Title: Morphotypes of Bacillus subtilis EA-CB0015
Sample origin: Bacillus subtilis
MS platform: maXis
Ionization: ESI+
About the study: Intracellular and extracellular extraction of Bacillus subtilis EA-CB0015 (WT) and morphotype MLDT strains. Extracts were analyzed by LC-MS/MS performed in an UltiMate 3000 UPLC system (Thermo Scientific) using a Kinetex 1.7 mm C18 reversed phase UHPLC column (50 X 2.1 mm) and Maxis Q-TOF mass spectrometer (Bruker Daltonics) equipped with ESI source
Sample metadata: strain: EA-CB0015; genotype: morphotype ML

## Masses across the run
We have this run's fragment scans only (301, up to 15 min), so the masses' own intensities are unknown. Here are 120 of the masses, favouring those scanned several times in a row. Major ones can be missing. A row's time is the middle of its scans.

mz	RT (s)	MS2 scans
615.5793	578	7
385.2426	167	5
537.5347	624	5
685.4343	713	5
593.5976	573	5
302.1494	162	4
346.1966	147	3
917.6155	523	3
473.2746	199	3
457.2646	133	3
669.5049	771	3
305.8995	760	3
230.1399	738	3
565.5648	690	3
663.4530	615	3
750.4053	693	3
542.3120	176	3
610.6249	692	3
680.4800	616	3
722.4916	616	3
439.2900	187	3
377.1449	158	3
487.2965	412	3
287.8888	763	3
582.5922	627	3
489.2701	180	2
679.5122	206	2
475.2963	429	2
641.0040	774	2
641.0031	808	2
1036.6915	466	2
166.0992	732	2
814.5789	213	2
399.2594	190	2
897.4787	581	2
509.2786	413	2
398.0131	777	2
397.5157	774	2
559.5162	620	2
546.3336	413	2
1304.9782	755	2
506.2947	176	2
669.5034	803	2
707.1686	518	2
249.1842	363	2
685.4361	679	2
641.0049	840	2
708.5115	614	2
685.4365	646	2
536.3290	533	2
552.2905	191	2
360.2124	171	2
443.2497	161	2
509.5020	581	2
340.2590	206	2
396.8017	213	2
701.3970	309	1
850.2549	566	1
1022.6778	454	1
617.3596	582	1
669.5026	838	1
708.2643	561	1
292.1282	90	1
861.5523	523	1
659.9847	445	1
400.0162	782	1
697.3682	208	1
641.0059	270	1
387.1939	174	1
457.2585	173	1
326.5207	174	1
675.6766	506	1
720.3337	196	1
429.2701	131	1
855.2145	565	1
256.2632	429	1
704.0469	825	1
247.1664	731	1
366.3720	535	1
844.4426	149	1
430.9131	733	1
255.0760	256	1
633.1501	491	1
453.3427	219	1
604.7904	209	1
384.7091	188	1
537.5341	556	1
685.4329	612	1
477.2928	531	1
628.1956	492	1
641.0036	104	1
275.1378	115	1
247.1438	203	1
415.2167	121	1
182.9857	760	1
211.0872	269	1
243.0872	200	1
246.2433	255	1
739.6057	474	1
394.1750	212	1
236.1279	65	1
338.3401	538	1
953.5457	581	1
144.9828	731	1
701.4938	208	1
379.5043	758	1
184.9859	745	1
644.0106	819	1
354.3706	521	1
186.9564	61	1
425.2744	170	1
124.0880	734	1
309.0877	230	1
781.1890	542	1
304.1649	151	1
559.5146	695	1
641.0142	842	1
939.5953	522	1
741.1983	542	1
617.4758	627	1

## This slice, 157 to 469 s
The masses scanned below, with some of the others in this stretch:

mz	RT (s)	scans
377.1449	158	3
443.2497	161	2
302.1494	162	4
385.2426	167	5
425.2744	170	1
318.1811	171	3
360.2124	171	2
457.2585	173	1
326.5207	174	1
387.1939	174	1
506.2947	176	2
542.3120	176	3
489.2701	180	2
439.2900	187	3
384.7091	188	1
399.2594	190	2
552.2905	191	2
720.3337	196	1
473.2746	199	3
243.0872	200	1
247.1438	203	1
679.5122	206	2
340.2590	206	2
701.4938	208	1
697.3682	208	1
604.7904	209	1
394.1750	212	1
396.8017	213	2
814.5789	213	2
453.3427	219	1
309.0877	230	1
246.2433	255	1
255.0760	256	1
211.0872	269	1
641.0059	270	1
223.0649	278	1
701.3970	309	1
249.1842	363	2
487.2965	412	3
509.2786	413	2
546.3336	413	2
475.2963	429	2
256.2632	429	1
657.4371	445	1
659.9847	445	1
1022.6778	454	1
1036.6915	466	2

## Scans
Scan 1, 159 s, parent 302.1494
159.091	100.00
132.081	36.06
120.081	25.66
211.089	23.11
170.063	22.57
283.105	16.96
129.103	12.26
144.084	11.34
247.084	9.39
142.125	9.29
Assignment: Tentatively trp-pro, NC(Cc1c[nH]c2ccccc12)C(=O)N1CCCC1C(=O)O or a related isomer (C16H19N3O3, [M+H]+). Estimated probability 0.56. Class: Carboxylic acids and derivatives.
Candidates for C16H19N3O3 [M+H]+, with the chance of each:
23% trp-pro, NC(Cc1c[nH]c2ccccc12)C(=O)N1CCCC1C(=O)O
77% none of these
Peaks:
159.091: C10H11N2+
132.081: C9H10N+
129.103: C6H13N2O+
120.081: C8H10N+

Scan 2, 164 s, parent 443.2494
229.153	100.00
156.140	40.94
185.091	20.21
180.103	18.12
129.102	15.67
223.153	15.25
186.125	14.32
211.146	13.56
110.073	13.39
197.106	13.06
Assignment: Best ion formula, uncertain: C20H35N4O7+. This spectrum alone may not be enough to confirm it.

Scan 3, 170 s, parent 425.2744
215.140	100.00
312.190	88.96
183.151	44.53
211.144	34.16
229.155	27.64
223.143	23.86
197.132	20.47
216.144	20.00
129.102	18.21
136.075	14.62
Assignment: Likely formula C21H36N4O5 ([M+H]+, ion C21H37N4O5+). Estimated probability 0.91. Class: Polypeptides. This scan alone may not settle the call.
Candidates for C21H36N4O5 [M+H]+, with the chance of each:
8% CCC(C)C(N)C(=O)N1CCCC1C(=O)N1CCCC1C(=O)NC(C(=O)O)C(C)C (in silico)
5% CC(C)CC(N)C(=O)N1CCCC1C(=O)N1CCCC1C(=O)NC(C(=O)O)C(C)C (in silico)
87% none of these
Peaks:
312.190: C15H26N3O4+
229.155: C11H21N2O3+
223.143: C12H19N2O2+
215.140: C10H19N2O3+
211.144: C11H19N2O2+
197.132: C15H17+
183.151: C10H19N2O+
136.075: C8H10NO+
129.102: C6H13N2O+

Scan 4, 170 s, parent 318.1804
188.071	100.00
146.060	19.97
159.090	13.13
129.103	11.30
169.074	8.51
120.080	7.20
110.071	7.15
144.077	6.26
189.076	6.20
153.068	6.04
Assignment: Best ion formula, uncertain: C17H24N3O3+. Estimated probability 0.57. Class: Carboxylic acids and derivatives.
Peaks:
188.071: C11H10NO2+
146.060: C9H8NO+
144.077: C5H10N3O2+
129.103: C6H13N2O+
120.080: C8H10N+
110.071: C5H8N3+

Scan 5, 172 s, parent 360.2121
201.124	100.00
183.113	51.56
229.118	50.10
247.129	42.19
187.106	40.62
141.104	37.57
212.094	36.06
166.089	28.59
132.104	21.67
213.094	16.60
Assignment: Likely formula C16H29N3O6 ([M+H]+, ion C16H30N3O6+). Estimated probability 0.78.
Candidates for C16H29N3O6 [M+H]+, with the chance of each:
15% Asp-Ile-Ile, CCC(C)C(NC(=O)C(NC(=O)C(N)CC(=O)O)C(C)CC)C(=O)O
9% Asp-Ile-Leu, CCC(C)C(NC(=O)C(N)CC(=O)O)C(=O)NC(CC(C)C)C(=O)O
6% Leu-Asp-Leu, CC(C)CC(N)C(=O)NC(CC(=O)O)C(=O)NC(CC(C)C)C(=O)O
5% Asp-Leu-Ile, CCC(C)C(NC(=O)C(CC(C)C)NC(=O)C(N)CC(=O)O)C(=O)O
5% Asp-Leu-Leu, CC(C)CC(NC(=O)C(CC(C)C)NC(=O)C(N)CC(=O)O)C(=O)O
60% none of these
Peaks:
247.129: C10H19N2O5+
229.118: C10H17N2O4+
201.124: C9H17N2O3+
183.113: C9H15N2O2+
141.104: C7H13N2O+

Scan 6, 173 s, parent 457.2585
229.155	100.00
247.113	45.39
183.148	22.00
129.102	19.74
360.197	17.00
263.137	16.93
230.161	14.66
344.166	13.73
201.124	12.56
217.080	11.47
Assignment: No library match. No confident formula.

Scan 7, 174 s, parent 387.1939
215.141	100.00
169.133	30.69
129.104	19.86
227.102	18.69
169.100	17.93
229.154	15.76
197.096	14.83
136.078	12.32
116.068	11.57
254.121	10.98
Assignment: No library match. Ranked ion formulas (unconfirmed): C18H31N2O5S+ 0.09. Small ions: 129.104 C6H13N2O+.

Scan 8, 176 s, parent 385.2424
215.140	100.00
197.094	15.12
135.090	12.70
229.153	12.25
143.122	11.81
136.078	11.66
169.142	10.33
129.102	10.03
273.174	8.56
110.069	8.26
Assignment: Likely formula C18H32N4O5 ([M+H]+, ion C18H33N4O5+). This scan alone may not settle the call. Estimated probability 0.82.
Candidates for C18H32N4O5 [M+H]+, with the chance of each:
7% CCC(C)C(NC(=O)C1CCCN1C(=O)CNC(=O)C(N)C(C)C)C(=O)O (in silico)
4% CC(C)CC(NC(=O)C1CCCN1C(=O)CNC(=O)C(N)C(C)C)C(=O)O (in silico)
89% none of these
Peaks:
229.153: C11H21N2O3+
215.140: C10H19N2O3+
197.094: C9H13N2O3+
129.102: C6H13N2O+

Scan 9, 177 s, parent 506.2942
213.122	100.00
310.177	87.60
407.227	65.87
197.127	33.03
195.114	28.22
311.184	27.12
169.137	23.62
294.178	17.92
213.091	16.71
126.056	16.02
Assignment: Likely formula C25H39N5O6 ([M+H]+, ion C25H40N5O6+). Estimated probability 0.91. Class: Polypeptides. This scan alone may not settle the call.
Candidates for C25H39N5O6 [M+H]+, with the chance of each:
18% CC(C)C(N)C(=O)N1CCCC1C(=O)N1CCCC1C(=O)N1CCCC1C(=O)N1CCCC1C(=O)O (in silico)
82% none of these
Peaks:
407.227: C20H31N4O5+ (loss of C5H9NO)
311.184: C17H27O5+
310.177: C15H24N3O4+
294.178: C10H24N5O5+
213.091: C14H13O2+
195.114: C10H15N2O2+
126.056: C6H8NO2+

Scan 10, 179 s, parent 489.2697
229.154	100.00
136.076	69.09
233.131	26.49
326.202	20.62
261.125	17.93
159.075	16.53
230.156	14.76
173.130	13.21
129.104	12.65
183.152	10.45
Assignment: Best ion formula, uncertain: C25H37N4O6+. Estimated probability 0.68.
Candidates for C25H36N4O6 [M+H]+, with the chance of each:
11% CC(C)CC(NC(=O)C1CCCN1C(=O)C1CCCN1C(=O)C(N)Cc1ccc(O)cc1)C(=O)O (in silico)
3% CCC(C)C(NC(=O)C1CCCN1C(=O)C1CCCN1C(=O)C(N)Cc1ccc(O)cc1)C(=O)O (in silico)
86% none of these
Peaks:
261.125: C14H17N2O3+
233.131: C13H17N2O2+
229.154: C11H21N2O3+
173.130: C8H17N2O2+
159.075: C6H11N2O3+
136.076: C8H10NO+

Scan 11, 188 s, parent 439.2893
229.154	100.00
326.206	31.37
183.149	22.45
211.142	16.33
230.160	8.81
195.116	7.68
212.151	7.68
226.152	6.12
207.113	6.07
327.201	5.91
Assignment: Likely formula C22H38N4O5 ([M+H]+, ion C22H39N4O5+). This scan alone may not settle the call. Estimated probability 0.93.
Candidates for C22H38N4O5 [M+H]+, with the chance of each:
11% CC(C)CC(N)C(=O)N1CCCC1C(=O)N1CCCC1C(=O)NC(CC(C)C)C(=O)O
6% CCC(C)C(N)C(=O)N1CCCC1C(=O)N1CCCC1C(=O)NC(CC(C)C)C(=O)O (in silico)
5% CCC(C)C(N)C(=O)N1CCCC1C(=O)N1CCCC1C(=O)NC(C(=O)O)C(C)CC (in silico)
3% CCC(C)C(NC(=O)C1CCCN1C(=O)C1CCCN1C(=O)C(N)CC(C)C)C(=O)O (in silico)
75% none of these
Peaks:
327.201: C15H27N4O4+
326.206: C16H28N3O4+
229.154: C11H21N2O3+
211.142: C6H19N4O4+
207.113: C11H15N2O2+
195.116: C15H15+
183.149: C10H19N2O+

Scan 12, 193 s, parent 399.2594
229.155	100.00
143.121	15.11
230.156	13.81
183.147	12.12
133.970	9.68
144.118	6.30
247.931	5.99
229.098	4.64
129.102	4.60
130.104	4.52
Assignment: Likely formula C19H34N4O5 ([M+H]+, ion C19H35N4O5+). Estimated probability 0.88.
Candidates for C19H34N4O5 [M+H]+, with the chance of each:
22% CCC(C)C(NC(=O)C1CCCN1C(=O)C(NC(=O)C(C)N)C(C)C)C(=O)O
4% CCC(C)C(NC(=O)C1CCCN1C(=O)C(NC(=O)CN)C(C)CC)C(=O)O (in silico)
74% none of these
Peaks:
229.155: C11H21N2O3+
129.102: C6H13N2O+

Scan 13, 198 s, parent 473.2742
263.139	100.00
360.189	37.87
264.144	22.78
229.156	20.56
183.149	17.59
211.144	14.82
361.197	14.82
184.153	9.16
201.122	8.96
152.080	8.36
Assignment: Likely formula C25H36N4O5 ([M+H]+, ion C25H37N4O5+). This scan alone may not settle the call. Estimated probability 0.93.
Candidates for C25H36N4O5 [M+H]+, with the chance of each:
6% CCC(C)C(N)C(=O)N1CCCC1C(=O)N1CCCC1C(=O)NC(Cc1ccccc1)C(=O)O (in silico)
5% CC(C)CC(N)C(=O)N1CCCC1C(=O)N1CCCC1C(=O)NC(Cc1ccccc1)C(=O)O (in silico)
89% none of these
Peaks:
263.139: C14H19N2O3+
229.156: C11H21N2O3+
211.144: C11H19N2O2+
201.122: C9H17N2O3+
183.149: C10H19N2O+

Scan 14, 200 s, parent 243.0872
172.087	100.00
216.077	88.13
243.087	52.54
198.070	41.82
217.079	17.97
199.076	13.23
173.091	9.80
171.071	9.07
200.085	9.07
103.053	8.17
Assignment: [M+H]+ of C12H10N4O2, probably lumichrome, Cc1cc2nc3[nH]c(=O)[nH]c(=O)c3nc2cc1C. Estimated probability 0.85.
Candidates for C12H10N4O2 [M+H]+, with the chance of each:
85% lumichrome, Cc1cc2nc3[nH]c(=O)[nH]c(=O)c3nc2cc1C
15% none of these
Peaks:
243.087: C12H11N4O2+ (precursor)
216.077: C11H10N3O2+ (loss of HCN)
172.087: C10H10N3+ (loss of C2HNO2)
103.053: C8H7+

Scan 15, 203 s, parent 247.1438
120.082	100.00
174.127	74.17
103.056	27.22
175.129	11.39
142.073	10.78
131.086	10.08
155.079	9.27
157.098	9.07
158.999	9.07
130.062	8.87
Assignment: Best ion formula, uncertain: C14H19N2O2+. Estimated probability 0.64.
Peaks:
174.127: C12H16N+ (loss of C2H3NO2)
157.098: C7H13N2O2+ (loss of C7H6)
131.086: C10H11+
120.082: C8H10N+

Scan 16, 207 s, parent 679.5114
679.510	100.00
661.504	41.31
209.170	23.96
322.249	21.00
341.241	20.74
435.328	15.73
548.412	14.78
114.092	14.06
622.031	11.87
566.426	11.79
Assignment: Best ion formula, uncertain: C36H67N6O6+. Estimated probability 0.81.
Peaks:
679.510: C36H67N6O6+ (precursor)
661.504: C36H65N6O5+ (loss of H2O)
566.426: C30H56N5O5+
435.328: C19H43N6O5+
341.241: C13H33N4O6+
322.249: C18H32N3O2+
114.092: C6H12NO+

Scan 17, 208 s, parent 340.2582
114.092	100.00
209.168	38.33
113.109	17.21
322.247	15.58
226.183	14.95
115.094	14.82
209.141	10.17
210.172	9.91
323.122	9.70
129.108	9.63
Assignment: Best ion formula, uncertain: C18H34N3O3+. This scan alone may not settle the call. Estimated probability 0.81.
Peaks:
322.247: C18H32N3O2+ (loss of H2O)
114.092: C6H12NO+
113.109: C6H13N2+

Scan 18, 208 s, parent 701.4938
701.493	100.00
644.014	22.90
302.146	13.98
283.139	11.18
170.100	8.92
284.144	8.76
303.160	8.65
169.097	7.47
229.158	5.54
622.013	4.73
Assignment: Best ion formula, uncertain: C36H66N6NaO6+. This ion alone may not settle the call. Estimated probability 0.78.
Peaks:
701.493: C36H66N6NaO6+ (precursor)
169.097: C8H13N2O2+

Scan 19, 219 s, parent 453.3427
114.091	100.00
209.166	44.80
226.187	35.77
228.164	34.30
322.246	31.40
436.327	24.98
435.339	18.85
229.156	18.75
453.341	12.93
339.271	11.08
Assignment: The ion is C24H45N4O4+. Estimated probability 0.97. Class: Lactams. This scan alone may not settle the call.
Peaks:
453.341: C24H45N4O4+ (precursor)
229.156: C11H21N2O3+
209.166: C12H21N2O+
114.091: C6H12NO+

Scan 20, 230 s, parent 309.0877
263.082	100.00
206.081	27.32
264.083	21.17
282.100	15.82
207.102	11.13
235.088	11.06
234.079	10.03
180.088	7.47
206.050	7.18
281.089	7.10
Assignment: Likely formula C17H12N2O4 ([M+H]+, ion C17H13N2O4+). This scan alone may not settle the call. Estimated probability 0.74.
Candidates for C17H12N2O4 [M+H]+, with the chance of each:
34% Flazin, O=C(O)c1cc2c([nH]c3ccccc32)c(-c2ccc(CO)o2)n1
6% O=C(O)CN1C(=O)c2ccccc2N2C(=O)c3ccccc3C12
60% none of these
Peaks:
263.082: C16H11N2O2+ (loss of CH2O2)
235.088: C15H11N2O+ (loss of C2H2O3)

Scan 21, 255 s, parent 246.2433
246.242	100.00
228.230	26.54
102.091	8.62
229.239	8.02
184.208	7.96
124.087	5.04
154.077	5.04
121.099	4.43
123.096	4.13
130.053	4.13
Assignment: Best ion formula, uncertain: C14H32NO2+. This scan alone may not settle the call.

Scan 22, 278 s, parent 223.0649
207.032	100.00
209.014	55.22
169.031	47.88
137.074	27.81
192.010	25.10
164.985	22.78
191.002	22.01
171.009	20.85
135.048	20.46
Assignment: Likely metal adduct ion. Estimated probability 0.67.

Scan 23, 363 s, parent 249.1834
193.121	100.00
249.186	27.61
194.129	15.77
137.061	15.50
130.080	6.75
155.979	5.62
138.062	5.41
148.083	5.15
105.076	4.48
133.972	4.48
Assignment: Tentatively 3',5'-Bis(tert-butyl)-4'-hydroxyacetophenone, CC(=O)c1cc(C(C)(C)C)c(O)c(C(C)(C)C)c1 (C16H24O2, [M+H]+). This scan alone may not settle the call. Estimated probability 0.62.
Candidates for C16H24O2 [M+H]+, with the chance of each:
62% 3',5'-Bis(tert-butyl)-4'-hydroxyacetophenone, CC(=O)c1cc(C(C)(C)C)c(O)c(C(C)(C)C)c1
38% none of these
Peaks:
249.186: C16H25O2+ (precursor)
193.121: C12H17O2+ (loss of C4H8)
137.061: C8H9O2+

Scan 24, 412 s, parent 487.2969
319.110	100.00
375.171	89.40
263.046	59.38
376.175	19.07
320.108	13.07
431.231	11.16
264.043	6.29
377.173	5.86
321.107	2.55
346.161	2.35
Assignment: Tentatively CC(C)(C)c1cc2c(c(C(C)(C)C)c1)OP(=O)(O)Oc1c(cc(C(C)(C)C)cc1C(C)(C)C)C2 (C29H43O4P, [M+H]+). Estimated probability 0.57.
Candidates for C29H43O4P [M+H]+, with the chance of each:
57% CC(C)(C)c1cc2c(c(C(C)(C)C)c1)OP(=O)(O)Oc1c(cc(C(C)(C)C)cc1C(C)(C)C)C2
43% none of these
Peaks:
375.171: C21H28O4P+
319.110: C17H20O4P+
263.046: C13H12O4P+

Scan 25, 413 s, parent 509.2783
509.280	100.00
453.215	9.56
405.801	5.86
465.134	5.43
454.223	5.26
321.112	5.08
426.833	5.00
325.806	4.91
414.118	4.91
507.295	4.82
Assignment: Appears at about the same time as scan 24, and together they fit one molecule, C29H43O4P, as [M+H]+ there and [M+Na]+ here. That would make the ion C29H43NaO4P+.

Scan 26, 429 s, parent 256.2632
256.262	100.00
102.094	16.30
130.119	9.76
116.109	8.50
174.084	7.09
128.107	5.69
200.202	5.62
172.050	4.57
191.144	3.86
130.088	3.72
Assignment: Likely formula C16H33NO ([M+H]+, ion C16H34NO+).

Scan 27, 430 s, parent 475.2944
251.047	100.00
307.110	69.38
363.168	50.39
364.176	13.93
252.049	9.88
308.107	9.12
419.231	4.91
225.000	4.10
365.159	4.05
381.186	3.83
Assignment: Likely formula C28H43O4P ([M+H]+, ion C28H44O4P+). This scan alone may not settle the call. Estimated probability 0.84.
Peaks:
307.110: C16H20O4P+
251.047: C12H12O4P+

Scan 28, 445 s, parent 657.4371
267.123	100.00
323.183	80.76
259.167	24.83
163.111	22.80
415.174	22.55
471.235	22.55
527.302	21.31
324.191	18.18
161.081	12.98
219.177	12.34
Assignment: Tentatively CC(C)(C)c1cc(CCC(=O)OCC(CO)(CO)COC(=O)CCc2cc(C(C)(C)C)c(O)c(C(C)(C)C)c2)cc(C(C)(C)C)c1O (C39H60O8, [M+H]+). Estimated probability 0.63.
Candidates for C39H60O8 [M+H]+, with the chance of each:
63% CC(C)(C)c1cc(CCC(=O)OCC(CO)(CO)COC(=O)CCc2cc(C(C)(C)C)c(O)c(C(C)(C)C)c2)cc(C(C)(C)C)c1O
7% CC(C)(C)c1cc(CCC(=O)OCC(C)(COC(=O)CCc2cc(C(C)(C)C)c(O)c(C(C)(C)C)c2)C(O)O)cc(C(C)(C)C)c1O
30% none of these
Peaks:
527.302: C31H43O7+
471.235: C27H35O7+
415.174: C23H27O7+
323.183: C25H23+
267.123: C14H19O5+
163.111: C11H15O+
161.081: C7H13O4+

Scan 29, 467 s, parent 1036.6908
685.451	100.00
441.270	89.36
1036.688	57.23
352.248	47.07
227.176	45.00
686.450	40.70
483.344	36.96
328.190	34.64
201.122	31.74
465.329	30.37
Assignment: Tentatively CC(C)CCCCCCCCCCC1OC(=O)C(CC(C)C)NC(=O)C(CC(C)C)NC(=O)C(CC(=O)O)NC(=O)C(C(C)C)NC(=O)C(CC(C)C)NC(=O)C(CC(C)C)NC(=O)C(CCC(=O)O)NC1=O or a related isomer (C53H93N7O13, [M+H]+). Estimated probability 0.52.
Peaks:
1036.688: C53H94N7O13+ (precursor)
227.176: C12H23N2O2+

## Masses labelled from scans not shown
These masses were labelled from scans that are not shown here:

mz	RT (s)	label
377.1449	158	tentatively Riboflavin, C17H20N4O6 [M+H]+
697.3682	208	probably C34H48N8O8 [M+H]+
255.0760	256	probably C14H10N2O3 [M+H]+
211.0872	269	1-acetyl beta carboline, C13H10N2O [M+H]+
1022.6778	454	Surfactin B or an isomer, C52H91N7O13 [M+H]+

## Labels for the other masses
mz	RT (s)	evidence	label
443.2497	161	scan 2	tentatively C20H35N4O7+
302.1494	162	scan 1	tentatively trp-pro or an isomer, C16H19N3O3 [M+H]+
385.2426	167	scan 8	probably C18H32N4O5 [M+H]+
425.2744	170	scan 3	probably C21H36N4O5 [M+H]+
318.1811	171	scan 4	tentatively C17H24N3O3+
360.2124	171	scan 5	probably C16H29N3O6 [M+H]+
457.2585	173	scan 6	not assigned
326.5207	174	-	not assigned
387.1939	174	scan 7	not assigned
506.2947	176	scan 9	probably C25H39N5O6 [M+H]+
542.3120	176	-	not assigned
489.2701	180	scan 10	tentatively C25H37N4O6+
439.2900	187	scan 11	probably C22H38N4O5 [M+H]+
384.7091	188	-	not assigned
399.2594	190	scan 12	probably C19H34N4O5 [M+H]+
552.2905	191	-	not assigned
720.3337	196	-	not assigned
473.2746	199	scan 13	probably C25H36N4O5 [M+H]+
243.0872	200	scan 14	likely lumichrome, C12H10N4O2 [M+H]+
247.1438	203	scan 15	tentatively C14H19N2O2+
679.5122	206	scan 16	tentatively C36H67N6O6+
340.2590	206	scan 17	tentatively C18H34N3O3+
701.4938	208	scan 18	tentatively C36H66N6NaO6+
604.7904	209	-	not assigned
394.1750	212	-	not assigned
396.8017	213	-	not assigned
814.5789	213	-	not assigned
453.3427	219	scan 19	probably C24H45N4O4+
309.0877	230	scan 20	probably C17H12N2O4 [M+H]+
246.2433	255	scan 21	tentatively C14H32NO2+
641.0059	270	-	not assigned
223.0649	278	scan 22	probably a metal adduct ion
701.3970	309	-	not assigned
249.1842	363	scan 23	tentatively 3',5'-Bis(tert-butyl)-4'-hydroxyacetophenone, C16H24O2 [M+H]+, usually a lab contaminant
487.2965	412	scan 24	tentatively CC(C)(C)c1cc2c(c(C(C)(C)C)c1)OP(=O)(O)Oc1c(cc(C(C)(C)C)cc1C(C)(C)C)C2, C29H43O4P [M+H]+, usually a lab contaminant
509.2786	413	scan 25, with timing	probably [M+Na]+ of the molecule that gives 487.2965 (C29H43O4P), usually a lab contaminant
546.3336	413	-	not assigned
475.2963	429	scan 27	probably C28H43O4P [M+H]+
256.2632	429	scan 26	probably C16H33NO [M+H]+
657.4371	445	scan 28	tentatively CC(C)(C)c1cc(CCC(=O)OCC(CO)(CO)COC(=O)CCc2cc(C(C)(C)C)c(O)c(C(C)(C)C)c2)cc(C(C)(C)C)c1O, C39H60O8 [M+H]+, usually a lab contaminant
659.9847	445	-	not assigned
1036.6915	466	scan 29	tentatively CC(C)CCCCCCCCCCC1OC(=O)C(CC(C)C)NC(=O)C(CC(C)C)NC(=O)C(CC(=O)O)NC(=O)C(C(C)C)NC(=O)C(CC(C)C)NC(=O)C(CC(C)C)NC(=O)C(CCC(=O)O)NC1=O or an isomer, C53H93N7O13 [M+H]+

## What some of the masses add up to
- At 412 s, 2 masses probably come from one molecule, tentatively CC(C)(C)c1cc2c(c(C(C)(C)C)c1)OP(=O)(O)Oc1c(cc(C(C)(C)C)cc1C(C)(C)C)C2 (C29H43O4P), usually a lab contaminant: 487.2965 [M+H]+ and 509.2786 [M+Na]+.